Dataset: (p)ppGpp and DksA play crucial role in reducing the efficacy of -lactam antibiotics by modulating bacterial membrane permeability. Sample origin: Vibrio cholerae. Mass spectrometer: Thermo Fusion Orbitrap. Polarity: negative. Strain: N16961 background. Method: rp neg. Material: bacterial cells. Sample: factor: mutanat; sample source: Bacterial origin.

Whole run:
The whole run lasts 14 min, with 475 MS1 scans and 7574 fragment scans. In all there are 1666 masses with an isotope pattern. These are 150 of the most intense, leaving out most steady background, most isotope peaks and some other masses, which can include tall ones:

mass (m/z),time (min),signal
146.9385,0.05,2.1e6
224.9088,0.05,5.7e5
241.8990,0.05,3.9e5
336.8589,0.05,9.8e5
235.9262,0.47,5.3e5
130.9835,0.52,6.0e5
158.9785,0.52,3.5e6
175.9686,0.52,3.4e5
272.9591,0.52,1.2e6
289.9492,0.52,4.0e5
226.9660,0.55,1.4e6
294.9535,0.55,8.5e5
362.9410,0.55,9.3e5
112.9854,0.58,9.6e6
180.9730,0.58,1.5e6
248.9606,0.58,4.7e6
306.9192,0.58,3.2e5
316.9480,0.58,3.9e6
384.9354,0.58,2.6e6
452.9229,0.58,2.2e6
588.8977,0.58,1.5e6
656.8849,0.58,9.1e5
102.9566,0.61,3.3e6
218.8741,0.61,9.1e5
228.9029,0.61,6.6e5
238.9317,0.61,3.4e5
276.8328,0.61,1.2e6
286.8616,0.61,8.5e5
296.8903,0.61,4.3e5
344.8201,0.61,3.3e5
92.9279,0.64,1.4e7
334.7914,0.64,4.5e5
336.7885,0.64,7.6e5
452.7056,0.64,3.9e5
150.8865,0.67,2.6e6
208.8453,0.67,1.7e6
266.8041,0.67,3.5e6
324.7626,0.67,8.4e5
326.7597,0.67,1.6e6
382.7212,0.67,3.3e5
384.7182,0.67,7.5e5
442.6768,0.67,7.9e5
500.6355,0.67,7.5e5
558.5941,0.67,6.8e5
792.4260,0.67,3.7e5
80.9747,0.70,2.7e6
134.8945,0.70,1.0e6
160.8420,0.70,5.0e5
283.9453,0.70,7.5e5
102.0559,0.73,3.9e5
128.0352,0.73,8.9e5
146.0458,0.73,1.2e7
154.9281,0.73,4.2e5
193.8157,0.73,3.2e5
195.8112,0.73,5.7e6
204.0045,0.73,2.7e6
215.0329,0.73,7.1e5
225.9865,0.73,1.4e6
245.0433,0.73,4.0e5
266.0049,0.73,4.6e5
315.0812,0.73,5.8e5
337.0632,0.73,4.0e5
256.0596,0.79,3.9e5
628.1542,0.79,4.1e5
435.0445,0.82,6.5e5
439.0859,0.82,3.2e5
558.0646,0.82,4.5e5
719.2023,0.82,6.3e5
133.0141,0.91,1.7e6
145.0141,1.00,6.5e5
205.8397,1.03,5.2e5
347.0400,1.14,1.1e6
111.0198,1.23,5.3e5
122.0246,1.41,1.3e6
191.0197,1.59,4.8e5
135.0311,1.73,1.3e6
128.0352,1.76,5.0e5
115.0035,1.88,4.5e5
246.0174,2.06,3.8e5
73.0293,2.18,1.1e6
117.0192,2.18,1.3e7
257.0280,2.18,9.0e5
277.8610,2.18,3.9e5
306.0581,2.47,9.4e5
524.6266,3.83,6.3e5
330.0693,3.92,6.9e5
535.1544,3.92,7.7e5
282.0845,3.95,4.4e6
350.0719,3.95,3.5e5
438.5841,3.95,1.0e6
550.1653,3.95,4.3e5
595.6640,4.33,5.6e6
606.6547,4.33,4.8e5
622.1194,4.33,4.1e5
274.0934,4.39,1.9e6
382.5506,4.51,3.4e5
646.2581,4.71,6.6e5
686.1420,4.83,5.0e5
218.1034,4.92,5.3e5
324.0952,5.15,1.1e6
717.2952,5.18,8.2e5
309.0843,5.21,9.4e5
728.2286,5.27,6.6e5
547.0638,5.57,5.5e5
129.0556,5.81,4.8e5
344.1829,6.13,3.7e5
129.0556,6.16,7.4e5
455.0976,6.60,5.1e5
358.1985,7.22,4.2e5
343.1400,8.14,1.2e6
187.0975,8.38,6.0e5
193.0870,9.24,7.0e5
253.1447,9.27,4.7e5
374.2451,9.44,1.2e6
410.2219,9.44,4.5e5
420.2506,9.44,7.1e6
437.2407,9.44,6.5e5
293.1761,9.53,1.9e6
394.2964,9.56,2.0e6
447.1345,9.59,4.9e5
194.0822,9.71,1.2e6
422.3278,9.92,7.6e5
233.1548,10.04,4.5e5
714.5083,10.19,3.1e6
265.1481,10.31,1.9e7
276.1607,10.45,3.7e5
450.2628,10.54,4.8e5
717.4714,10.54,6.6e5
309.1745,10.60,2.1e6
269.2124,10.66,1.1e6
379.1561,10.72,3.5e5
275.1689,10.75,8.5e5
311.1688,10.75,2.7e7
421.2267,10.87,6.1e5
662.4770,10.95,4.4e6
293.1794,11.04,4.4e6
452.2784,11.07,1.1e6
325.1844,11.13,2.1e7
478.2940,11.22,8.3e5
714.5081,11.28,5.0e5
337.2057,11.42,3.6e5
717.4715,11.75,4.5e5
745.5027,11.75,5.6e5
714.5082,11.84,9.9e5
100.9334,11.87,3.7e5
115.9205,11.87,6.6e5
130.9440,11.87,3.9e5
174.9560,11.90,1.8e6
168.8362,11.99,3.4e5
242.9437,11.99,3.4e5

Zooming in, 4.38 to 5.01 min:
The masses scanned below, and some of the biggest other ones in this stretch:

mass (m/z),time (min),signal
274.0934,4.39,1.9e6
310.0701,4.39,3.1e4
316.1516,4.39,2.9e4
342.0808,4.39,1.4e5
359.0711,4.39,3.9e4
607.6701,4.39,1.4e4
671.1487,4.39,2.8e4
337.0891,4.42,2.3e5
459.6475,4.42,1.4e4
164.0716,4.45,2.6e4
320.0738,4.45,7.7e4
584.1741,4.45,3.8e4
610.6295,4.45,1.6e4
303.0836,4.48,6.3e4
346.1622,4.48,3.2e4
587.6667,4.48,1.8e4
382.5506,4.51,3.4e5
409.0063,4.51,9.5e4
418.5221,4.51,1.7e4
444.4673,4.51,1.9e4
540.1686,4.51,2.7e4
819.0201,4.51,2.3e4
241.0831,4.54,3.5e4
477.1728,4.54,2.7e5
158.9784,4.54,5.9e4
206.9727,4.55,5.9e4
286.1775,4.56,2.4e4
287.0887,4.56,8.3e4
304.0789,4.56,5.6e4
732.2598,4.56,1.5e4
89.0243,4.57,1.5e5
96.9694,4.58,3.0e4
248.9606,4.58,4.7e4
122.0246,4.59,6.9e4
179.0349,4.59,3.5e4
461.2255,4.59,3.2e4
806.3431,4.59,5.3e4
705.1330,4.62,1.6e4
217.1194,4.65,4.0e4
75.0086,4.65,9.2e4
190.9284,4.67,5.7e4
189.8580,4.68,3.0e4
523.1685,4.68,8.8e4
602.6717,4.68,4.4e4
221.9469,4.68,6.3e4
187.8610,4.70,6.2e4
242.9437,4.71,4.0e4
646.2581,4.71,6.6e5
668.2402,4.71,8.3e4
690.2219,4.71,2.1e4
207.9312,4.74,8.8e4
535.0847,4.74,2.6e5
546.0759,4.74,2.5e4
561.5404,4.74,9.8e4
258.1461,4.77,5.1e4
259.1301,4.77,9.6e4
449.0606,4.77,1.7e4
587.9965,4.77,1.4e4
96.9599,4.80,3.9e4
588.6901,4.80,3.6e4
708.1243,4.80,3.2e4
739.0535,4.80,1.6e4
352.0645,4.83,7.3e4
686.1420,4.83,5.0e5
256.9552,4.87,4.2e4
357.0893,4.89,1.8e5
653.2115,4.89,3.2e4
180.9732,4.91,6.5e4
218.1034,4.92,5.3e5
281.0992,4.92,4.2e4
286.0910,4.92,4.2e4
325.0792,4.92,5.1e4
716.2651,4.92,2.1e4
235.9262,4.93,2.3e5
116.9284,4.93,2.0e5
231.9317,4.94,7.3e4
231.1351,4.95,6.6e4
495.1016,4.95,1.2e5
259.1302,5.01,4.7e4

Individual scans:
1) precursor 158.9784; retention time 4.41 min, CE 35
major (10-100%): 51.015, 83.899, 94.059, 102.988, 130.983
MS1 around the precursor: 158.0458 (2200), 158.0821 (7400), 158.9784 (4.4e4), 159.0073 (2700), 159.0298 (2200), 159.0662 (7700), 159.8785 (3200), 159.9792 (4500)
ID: Probably not a sample metabolite as such: magnesium adduct ion, MgC3H3O6-. This scan alone may not settle the call. Estimated probability 0.84.

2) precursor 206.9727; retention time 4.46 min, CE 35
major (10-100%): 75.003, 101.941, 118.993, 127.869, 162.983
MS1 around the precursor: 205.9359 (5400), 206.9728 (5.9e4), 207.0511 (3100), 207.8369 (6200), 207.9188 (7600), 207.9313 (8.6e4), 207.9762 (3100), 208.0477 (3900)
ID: Likely inorganic or metal-containing ion. This scan alone may not settle the call. Estimated probability 0.78.

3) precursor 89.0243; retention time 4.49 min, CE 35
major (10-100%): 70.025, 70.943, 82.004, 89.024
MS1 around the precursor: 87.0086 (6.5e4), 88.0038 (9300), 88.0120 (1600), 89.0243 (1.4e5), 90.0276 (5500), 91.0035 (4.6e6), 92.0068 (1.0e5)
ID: Best ion formula, uncertain: C3H5O3-. This scan alone may not settle the call.

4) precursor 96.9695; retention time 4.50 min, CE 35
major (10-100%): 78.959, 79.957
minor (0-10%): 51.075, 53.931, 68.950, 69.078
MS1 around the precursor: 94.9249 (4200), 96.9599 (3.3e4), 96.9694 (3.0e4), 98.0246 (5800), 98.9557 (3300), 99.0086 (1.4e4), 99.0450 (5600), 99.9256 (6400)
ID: Likely inorganic or metal-containing ion. Estimated probability 0.65. The spectrum may be mixed.

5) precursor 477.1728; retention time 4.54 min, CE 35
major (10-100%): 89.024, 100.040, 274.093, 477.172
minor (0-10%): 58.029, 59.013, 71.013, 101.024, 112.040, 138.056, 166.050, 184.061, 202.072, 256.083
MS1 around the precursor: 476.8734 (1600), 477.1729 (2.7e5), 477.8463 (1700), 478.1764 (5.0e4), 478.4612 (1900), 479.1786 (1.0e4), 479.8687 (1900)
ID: Tentatively (NAG)(anNAM)-None, CC(=O)NC1C(OC2C3COC(O3)C(NC(C)=O)C2OC(C)C(=O)O)OC(CO)C(O)C1O (C19H30N2O12, [M-H]-). Estimated probability 0.64.
Annotated peaks:
58.029 C2H4NO-
59.013 C2H3O2-
71.013 C3H3O2-
89.024 C3H5O3-
100.040 C4H6NO2-
101.024 C4H5O3-
112.040 C5H6NO2-
138.056 C7H8NO2-
166.050 C8H8NO3-
184.061 C8H10NO4-
202.072 C8H12NO5-
256.083 C11H14NO6-
274.093 C11H16NO7-
477.172 C19H29N2O12- (precursor)
Possible structures for C19H30N2O12 [M-H]- (probability):
(NAG)(anNAM)-None, CC(=O)NC1C(OC2C3COC(O3)C(NC(C)=O)C2OC(C)C(=O)O)OC(CO)C(O)C1O: 64%
not listed: 36%

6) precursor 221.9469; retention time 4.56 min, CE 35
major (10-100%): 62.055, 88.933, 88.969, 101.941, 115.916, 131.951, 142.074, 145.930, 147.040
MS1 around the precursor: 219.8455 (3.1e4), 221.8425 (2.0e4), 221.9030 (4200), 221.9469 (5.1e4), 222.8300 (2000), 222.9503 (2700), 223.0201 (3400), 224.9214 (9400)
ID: Likely inorganic or metal-containing ion. Estimated probability 0.80.

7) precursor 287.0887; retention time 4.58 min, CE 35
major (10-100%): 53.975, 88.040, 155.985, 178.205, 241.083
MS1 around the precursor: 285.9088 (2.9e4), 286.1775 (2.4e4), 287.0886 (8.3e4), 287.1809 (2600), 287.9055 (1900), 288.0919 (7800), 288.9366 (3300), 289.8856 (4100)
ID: Composition C11H15N2O7-; not identified further. Estimated probability 0.99.
Annotated peaks:
88.040 C3H6NO2-
241.083 C10H13N2O5- loss of CH2O2

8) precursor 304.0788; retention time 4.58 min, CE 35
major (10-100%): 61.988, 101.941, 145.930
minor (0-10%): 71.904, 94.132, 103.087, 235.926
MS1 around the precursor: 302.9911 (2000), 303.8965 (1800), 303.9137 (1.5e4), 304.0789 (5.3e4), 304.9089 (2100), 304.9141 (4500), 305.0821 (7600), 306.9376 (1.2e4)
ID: Comes out with scan 7, and the two masses fit one molecule, C10H14N2O5, as [M+HCOO]- there and [M+NO3]- here. Going by this scan only: Formula candidates: C10H14N3O8-, score 0.43.

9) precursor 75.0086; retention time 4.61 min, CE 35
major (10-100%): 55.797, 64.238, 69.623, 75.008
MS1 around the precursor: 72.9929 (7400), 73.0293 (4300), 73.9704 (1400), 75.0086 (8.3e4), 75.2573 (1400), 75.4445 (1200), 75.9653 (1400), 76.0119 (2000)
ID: Composition C2H3O3-; not identified further. This scan alone may not settle the call.

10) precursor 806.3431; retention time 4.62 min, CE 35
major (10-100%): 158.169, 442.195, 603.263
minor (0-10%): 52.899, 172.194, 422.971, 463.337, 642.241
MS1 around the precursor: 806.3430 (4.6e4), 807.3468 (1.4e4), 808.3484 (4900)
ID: C32H52N7O17-; most likely C32H53N7O17 as [M-H]-. No structure assigned. This scan alone may not settle the call. Estimated probability 0.86.
Annotated peaks:
603.263 C24H39N6O12-
Possible structures for C32H53N7O17 [M-H]- (probability):
CC(=O)NC1C(O)OC(CO)C(O)C1OC(C)C(=O)NC(C)C(=O)NC(CCC(=O)NC(CCCC(N)C(=O)O)C(=O)NC(C)C(=O)NC(C)C(=O)O)C(=O)O: 43%
not listed: 57%

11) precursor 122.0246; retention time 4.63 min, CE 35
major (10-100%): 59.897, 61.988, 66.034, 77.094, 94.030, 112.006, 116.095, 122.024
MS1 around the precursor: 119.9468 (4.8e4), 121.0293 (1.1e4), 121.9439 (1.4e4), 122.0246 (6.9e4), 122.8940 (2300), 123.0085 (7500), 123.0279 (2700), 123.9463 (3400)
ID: Best ion formula, uncertain: C6H4NO2-. This scan alone may not settle the call. Much of the strong signal is not assigned to this ion.

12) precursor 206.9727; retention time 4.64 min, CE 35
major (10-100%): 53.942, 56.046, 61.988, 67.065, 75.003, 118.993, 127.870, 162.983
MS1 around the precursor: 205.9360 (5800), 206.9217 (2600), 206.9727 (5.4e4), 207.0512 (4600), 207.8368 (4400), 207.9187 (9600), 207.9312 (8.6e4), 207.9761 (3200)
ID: Likely inorganic or metal-containing ion. This scan alone may not settle the call. Estimated probability 0.78.

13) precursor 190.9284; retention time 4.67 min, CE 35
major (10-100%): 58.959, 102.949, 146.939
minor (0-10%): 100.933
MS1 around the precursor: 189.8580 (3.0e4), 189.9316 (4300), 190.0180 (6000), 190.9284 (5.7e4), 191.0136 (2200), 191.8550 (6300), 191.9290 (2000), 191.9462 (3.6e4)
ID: Likely inorganic or metal-containing ion. Estimated probability 0.80.

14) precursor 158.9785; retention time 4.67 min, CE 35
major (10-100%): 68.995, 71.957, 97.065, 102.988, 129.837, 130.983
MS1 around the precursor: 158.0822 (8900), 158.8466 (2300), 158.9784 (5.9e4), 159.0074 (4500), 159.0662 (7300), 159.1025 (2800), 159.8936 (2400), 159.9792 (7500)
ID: Losses from the precursor: CO to 130.983.

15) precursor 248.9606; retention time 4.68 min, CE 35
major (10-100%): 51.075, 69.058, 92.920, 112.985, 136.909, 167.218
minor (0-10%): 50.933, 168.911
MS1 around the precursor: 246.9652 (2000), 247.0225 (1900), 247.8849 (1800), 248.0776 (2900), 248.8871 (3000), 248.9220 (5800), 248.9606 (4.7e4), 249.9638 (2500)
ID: Likely inorganic or metal-containing ion. This scan alone may not settle the call. Estimated probability 0.78.

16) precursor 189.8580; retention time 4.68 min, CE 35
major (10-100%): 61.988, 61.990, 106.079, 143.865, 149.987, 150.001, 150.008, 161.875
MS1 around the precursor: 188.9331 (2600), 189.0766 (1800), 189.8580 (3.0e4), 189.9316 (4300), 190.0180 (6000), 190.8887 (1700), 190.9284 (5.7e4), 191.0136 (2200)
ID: Likely inorganic or metal-containing ion. Estimated probability 0.80.

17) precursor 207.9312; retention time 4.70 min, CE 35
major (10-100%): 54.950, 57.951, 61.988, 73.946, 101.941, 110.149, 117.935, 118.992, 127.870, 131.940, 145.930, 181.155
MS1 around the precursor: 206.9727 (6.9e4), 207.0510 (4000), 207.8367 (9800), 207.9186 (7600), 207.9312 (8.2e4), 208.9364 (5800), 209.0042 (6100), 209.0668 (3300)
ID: Likely inorganic or metal-containing ion. Estimated probability 0.80.

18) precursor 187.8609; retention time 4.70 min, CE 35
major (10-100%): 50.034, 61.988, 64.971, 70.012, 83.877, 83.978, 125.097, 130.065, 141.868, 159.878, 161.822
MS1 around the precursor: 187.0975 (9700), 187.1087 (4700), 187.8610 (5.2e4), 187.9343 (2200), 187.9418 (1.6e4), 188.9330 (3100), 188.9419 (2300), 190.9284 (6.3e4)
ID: Likely inorganic or metal-containing ion. Estimated probability 0.80.

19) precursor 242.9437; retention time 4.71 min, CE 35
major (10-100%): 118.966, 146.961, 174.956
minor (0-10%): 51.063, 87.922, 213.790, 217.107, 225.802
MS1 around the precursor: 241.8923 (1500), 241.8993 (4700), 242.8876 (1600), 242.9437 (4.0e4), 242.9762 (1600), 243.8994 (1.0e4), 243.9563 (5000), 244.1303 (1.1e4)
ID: Likely inorganic or metal-containing ion. This scan alone may not settle the call. Estimated probability 0.78.

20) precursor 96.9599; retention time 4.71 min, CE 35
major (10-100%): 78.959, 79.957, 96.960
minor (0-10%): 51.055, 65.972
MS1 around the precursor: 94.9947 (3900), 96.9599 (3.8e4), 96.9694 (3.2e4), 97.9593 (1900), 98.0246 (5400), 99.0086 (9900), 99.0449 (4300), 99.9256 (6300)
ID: Likely inorganic or metal-containing ion. Estimated probability 0.65.

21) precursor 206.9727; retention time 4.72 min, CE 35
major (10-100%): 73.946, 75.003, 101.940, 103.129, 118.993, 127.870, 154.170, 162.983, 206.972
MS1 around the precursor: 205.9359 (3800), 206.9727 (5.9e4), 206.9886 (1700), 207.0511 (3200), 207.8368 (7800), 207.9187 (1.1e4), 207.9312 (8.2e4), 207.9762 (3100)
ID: Likely inorganic or metal-containing ion. This scan alone may not settle the call. Estimated probability 0.78.

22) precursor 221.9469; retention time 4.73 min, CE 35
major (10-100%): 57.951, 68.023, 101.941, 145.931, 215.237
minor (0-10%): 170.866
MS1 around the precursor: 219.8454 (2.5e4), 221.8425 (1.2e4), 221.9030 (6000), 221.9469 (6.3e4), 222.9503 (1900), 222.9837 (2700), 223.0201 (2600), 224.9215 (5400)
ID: Likely inorganic or metal-containing ion. This scan alone may not settle the call. Estimated probability 0.78.

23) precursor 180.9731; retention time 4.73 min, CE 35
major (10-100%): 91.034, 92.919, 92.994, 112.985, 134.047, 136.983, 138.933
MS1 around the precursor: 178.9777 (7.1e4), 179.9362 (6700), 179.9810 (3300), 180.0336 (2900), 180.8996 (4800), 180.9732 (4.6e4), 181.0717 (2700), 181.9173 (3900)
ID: [M-H+HCOONa]- of C2HF3O2, probably Trifluoroacetic acid, O=C(O)C(F)(F)F. This ion alone may not settle the call. Estimated probability 0.73.
Annotated peaks:
112.985 C2F3O2- loss of CHNaO2
136.983 C2HF3NaO2- loss of CO2

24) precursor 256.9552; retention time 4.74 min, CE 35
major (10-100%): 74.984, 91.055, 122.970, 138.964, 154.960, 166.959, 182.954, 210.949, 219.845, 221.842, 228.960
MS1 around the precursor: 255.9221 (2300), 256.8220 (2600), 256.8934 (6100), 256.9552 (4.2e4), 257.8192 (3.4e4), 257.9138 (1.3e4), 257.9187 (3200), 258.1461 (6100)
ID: Likely inorganic or metal-containing ion. Estimated probability 0.80.

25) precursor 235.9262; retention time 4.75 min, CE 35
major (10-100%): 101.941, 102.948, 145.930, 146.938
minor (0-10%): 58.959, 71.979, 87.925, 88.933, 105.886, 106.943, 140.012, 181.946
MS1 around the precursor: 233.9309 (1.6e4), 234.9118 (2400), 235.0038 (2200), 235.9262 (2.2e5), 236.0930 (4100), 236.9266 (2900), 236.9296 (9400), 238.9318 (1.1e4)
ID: Likely inorganic or metal-containing ion. Estimated probability 0.80.

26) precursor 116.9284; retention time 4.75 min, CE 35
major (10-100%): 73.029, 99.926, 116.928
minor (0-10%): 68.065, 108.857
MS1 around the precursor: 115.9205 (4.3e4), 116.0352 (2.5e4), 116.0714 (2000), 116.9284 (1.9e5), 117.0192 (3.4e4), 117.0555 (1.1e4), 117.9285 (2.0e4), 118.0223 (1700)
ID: Likely inorganic or metal-containing ion. Estimated probability 0.80.

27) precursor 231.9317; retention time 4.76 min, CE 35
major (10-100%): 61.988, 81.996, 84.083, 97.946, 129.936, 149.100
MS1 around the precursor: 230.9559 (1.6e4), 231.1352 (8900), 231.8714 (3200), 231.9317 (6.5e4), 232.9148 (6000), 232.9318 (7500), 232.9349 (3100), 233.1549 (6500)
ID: Likely inorganic or metal-containing ion. This scan alone may not settle the call. Estimated probability 0.78.

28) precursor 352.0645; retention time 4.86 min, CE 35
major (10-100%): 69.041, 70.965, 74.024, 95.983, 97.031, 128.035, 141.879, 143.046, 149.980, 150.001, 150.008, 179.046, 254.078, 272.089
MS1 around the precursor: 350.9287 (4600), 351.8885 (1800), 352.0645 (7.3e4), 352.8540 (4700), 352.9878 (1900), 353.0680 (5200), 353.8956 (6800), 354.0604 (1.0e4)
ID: Formula candidates: C11H18N3O6S2-, score 0.47.

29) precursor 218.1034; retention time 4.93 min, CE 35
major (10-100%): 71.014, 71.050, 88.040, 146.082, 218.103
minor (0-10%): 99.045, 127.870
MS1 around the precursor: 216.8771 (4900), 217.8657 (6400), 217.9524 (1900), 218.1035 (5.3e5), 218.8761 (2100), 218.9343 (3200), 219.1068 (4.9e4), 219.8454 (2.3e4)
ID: pantothenic acid, C9H17NO5, [M-H]-, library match (level 2). SMILES OCC(C)(C)C(O)C(=O)NCCC(=O)O.
Annotated peaks:
71.014 C3H3O2-
71.050 C4H7O- (piece *C(C)(C)CO)
88.040 C3H6NO2-
99.045 C5H7O2-
146.082 C6H12NO3- (piece *NC(=O)C(O)C(C)(C)CO)
218.103 C9H16NO5- (precursor)

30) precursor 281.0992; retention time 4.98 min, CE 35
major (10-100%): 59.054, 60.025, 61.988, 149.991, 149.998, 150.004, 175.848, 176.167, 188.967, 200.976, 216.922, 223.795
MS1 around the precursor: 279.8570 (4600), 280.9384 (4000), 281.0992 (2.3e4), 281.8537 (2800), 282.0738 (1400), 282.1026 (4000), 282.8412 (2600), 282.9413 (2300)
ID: Comes out with scan 29, and the two masses fit one molecule, C9H17NO5, as [M-H]- there and [M+NO3]- here. Without that clue: Formula candidates: C9H17N2O8-, score 0.44.

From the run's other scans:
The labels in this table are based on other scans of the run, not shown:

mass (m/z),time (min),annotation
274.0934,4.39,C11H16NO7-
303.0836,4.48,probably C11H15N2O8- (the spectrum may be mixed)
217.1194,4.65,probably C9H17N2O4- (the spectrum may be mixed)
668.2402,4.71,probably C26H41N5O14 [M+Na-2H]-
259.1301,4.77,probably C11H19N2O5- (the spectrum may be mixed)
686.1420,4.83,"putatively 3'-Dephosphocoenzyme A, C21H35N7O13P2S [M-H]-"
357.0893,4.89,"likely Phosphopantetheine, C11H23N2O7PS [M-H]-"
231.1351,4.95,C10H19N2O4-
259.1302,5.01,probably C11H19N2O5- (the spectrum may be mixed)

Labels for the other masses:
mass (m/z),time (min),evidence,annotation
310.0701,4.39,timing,probably [M+Cl]- of the molecule that gives 274.0934 (C11H17NO7)
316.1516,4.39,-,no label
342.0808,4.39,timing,probably [M-H+HCOONa]- of the molecule that gives 274.0934 (C11H17NO7)
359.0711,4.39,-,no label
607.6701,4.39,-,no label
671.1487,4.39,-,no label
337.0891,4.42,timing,probably [M+NO3]- of the molecule that gives 274.0934 (C11H17NO7)
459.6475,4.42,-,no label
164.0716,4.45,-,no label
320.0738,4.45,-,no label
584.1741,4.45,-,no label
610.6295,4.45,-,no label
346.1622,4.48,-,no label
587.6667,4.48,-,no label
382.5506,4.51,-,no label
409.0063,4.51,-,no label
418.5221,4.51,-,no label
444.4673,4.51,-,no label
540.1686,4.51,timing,probably [M+NO3]- of the molecule that gives 477.1728 (tentatively (NAG)(anNAM)-None)
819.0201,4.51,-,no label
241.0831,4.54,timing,probably [M-H]- of the molecule that gives 287.0887 (C10H14N2O5)
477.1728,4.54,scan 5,"tentatively (NAG)(anNAM)-None, C19H30N2O12 [M-H]-"
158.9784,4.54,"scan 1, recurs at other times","probably a magnesium adduct ion (perhaps background, or a peak's tail)"
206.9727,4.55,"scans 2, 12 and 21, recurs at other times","probably an inorganic or metal-containing ion (perhaps background, or a peak's tail)"
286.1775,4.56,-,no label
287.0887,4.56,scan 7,"C11H15N2O7-, which with 241.0831 and 304.0789 fits [M+HCOO]- of C10H14N2O5"
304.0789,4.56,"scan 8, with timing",probably [M+NO3]- of the molecule that gives 287.0887 (C10H14N2O5)
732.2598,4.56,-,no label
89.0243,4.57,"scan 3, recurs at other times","tentatively C3H5O3- (perhaps background, or a peak's tail)"
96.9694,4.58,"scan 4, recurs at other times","probably an inorganic or metal-containing ion (perhaps background, or a peak's tail)"
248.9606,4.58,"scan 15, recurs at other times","probably an inorganic or metal-containing ion (perhaps background, or a peak's tail)"
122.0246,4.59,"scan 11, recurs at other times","tentatively C6H4NO2- (the spectrum may be mixed) (perhaps background, or a peak's tail)"
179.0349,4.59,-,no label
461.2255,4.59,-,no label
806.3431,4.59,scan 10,probably C32H53N7O17 [M-H]-
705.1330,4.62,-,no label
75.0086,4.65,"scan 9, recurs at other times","probably C2H3O3- (perhaps background, or a peak's tail)"
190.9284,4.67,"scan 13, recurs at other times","probably an inorganic or metal-containing ion (perhaps background, or a peak's tail)"
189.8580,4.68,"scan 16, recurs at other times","probably an inorganic or metal-containing ion (perhaps background, or a peak's tail)"
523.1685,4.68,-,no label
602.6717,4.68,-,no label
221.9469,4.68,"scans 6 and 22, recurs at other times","probably an inorganic or metal-containing ion (perhaps background, or a peak's tail)"
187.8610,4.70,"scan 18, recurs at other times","probably an inorganic or metal-containing ion (perhaps background, or a peak's tail)"
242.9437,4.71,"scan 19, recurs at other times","probably an inorganic or metal-containing ion (perhaps background, or a peak's tail)"
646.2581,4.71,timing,probably [M-H]- of the molecule that gives 668.2402 (C26H41N5O14)
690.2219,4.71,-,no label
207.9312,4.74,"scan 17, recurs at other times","probably an inorganic or metal-containing ion (perhaps background, or a peak's tail)"
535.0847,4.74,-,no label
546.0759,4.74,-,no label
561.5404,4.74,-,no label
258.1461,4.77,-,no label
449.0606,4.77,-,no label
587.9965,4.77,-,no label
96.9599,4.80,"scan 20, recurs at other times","probably an inorganic or metal-containing ion (perhaps background, or a peak's tail)"
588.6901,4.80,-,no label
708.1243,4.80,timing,probably [M+Na-2H]- of the molecule that gives 686.1420 (putatively 3'-Dephosphocoenzyme A)
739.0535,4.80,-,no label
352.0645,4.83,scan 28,no label
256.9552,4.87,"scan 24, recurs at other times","probably an inorganic or metal-containing ion (perhaps background, or a peak's tail)"
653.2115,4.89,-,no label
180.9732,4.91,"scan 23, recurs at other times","likely Trifluoroacetic acid, C2HF3O2 [M-H+HCOONa]-, usually a lab contaminant (perhaps background, or a peak's tail)"
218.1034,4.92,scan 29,"putatively pantothenic acid, C9H17NO5 [M-H]-"
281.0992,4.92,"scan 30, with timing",probably [M+NO3]- of the molecule that gives 218.1034 (putatively pantothenic acid)
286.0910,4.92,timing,probably [M-H+HCOONa]- of the molecule that gives 218.1034 (putatively pantothenic acid)
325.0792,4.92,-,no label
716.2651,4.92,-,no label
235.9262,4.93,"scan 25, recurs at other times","probably an inorganic or metal-containing ion (perhaps background, or a peak's tail)"
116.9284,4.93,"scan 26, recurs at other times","probably an inorganic or metal-containing ion (perhaps background, or a peak's tail)"
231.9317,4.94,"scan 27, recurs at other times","probably an inorganic or metal-containing ion (perhaps background, or a peak's tail)"
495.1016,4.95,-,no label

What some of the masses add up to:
- At 4.39 min, 4 masses probably come from one molecule, C11H17NO7: 274.0934 [M-H]-, 310.0701 [M+Cl]-, 337.0891 [M+NO3]- and 342.0808 [M-H+HCOONa]-.
- At 4.54 min, 2 masses probably come from one molecule, tentatively (NAG)(anNAM)-None (C19H30N2O12): 477.1728 [M-H]- and 540.1686 [M+NO3]-.
- At 4.56 min, 3 masses probably come from one molecule, C10H14N2O5: 287.0887 [M+HCOO]-, 241.0831 [M-H]- and 304.0789 [M+NO3]-.
- At 4.71 min, 2 masses probably come from one molecule, C26H41N5O14: 668.2402 [M+Na-2H]- and 646.2581 [M-H]-.
- At 4.83 min, 2 masses probably come from one molecule, putatively 3'-Dephosphocoenzyme A (C21H35N7O13P2S): 686.1420 [M-H]- and 708.1243 [M+Na-2H]-.
- At 4.92 min, 3 masses probably come from one molecule, putatively pantothenic acid (C9H17NO5): 218.1034 [M-H]-, 281.0992 [M+NO3]- and 286.0910 [M-H+HCOONa]-.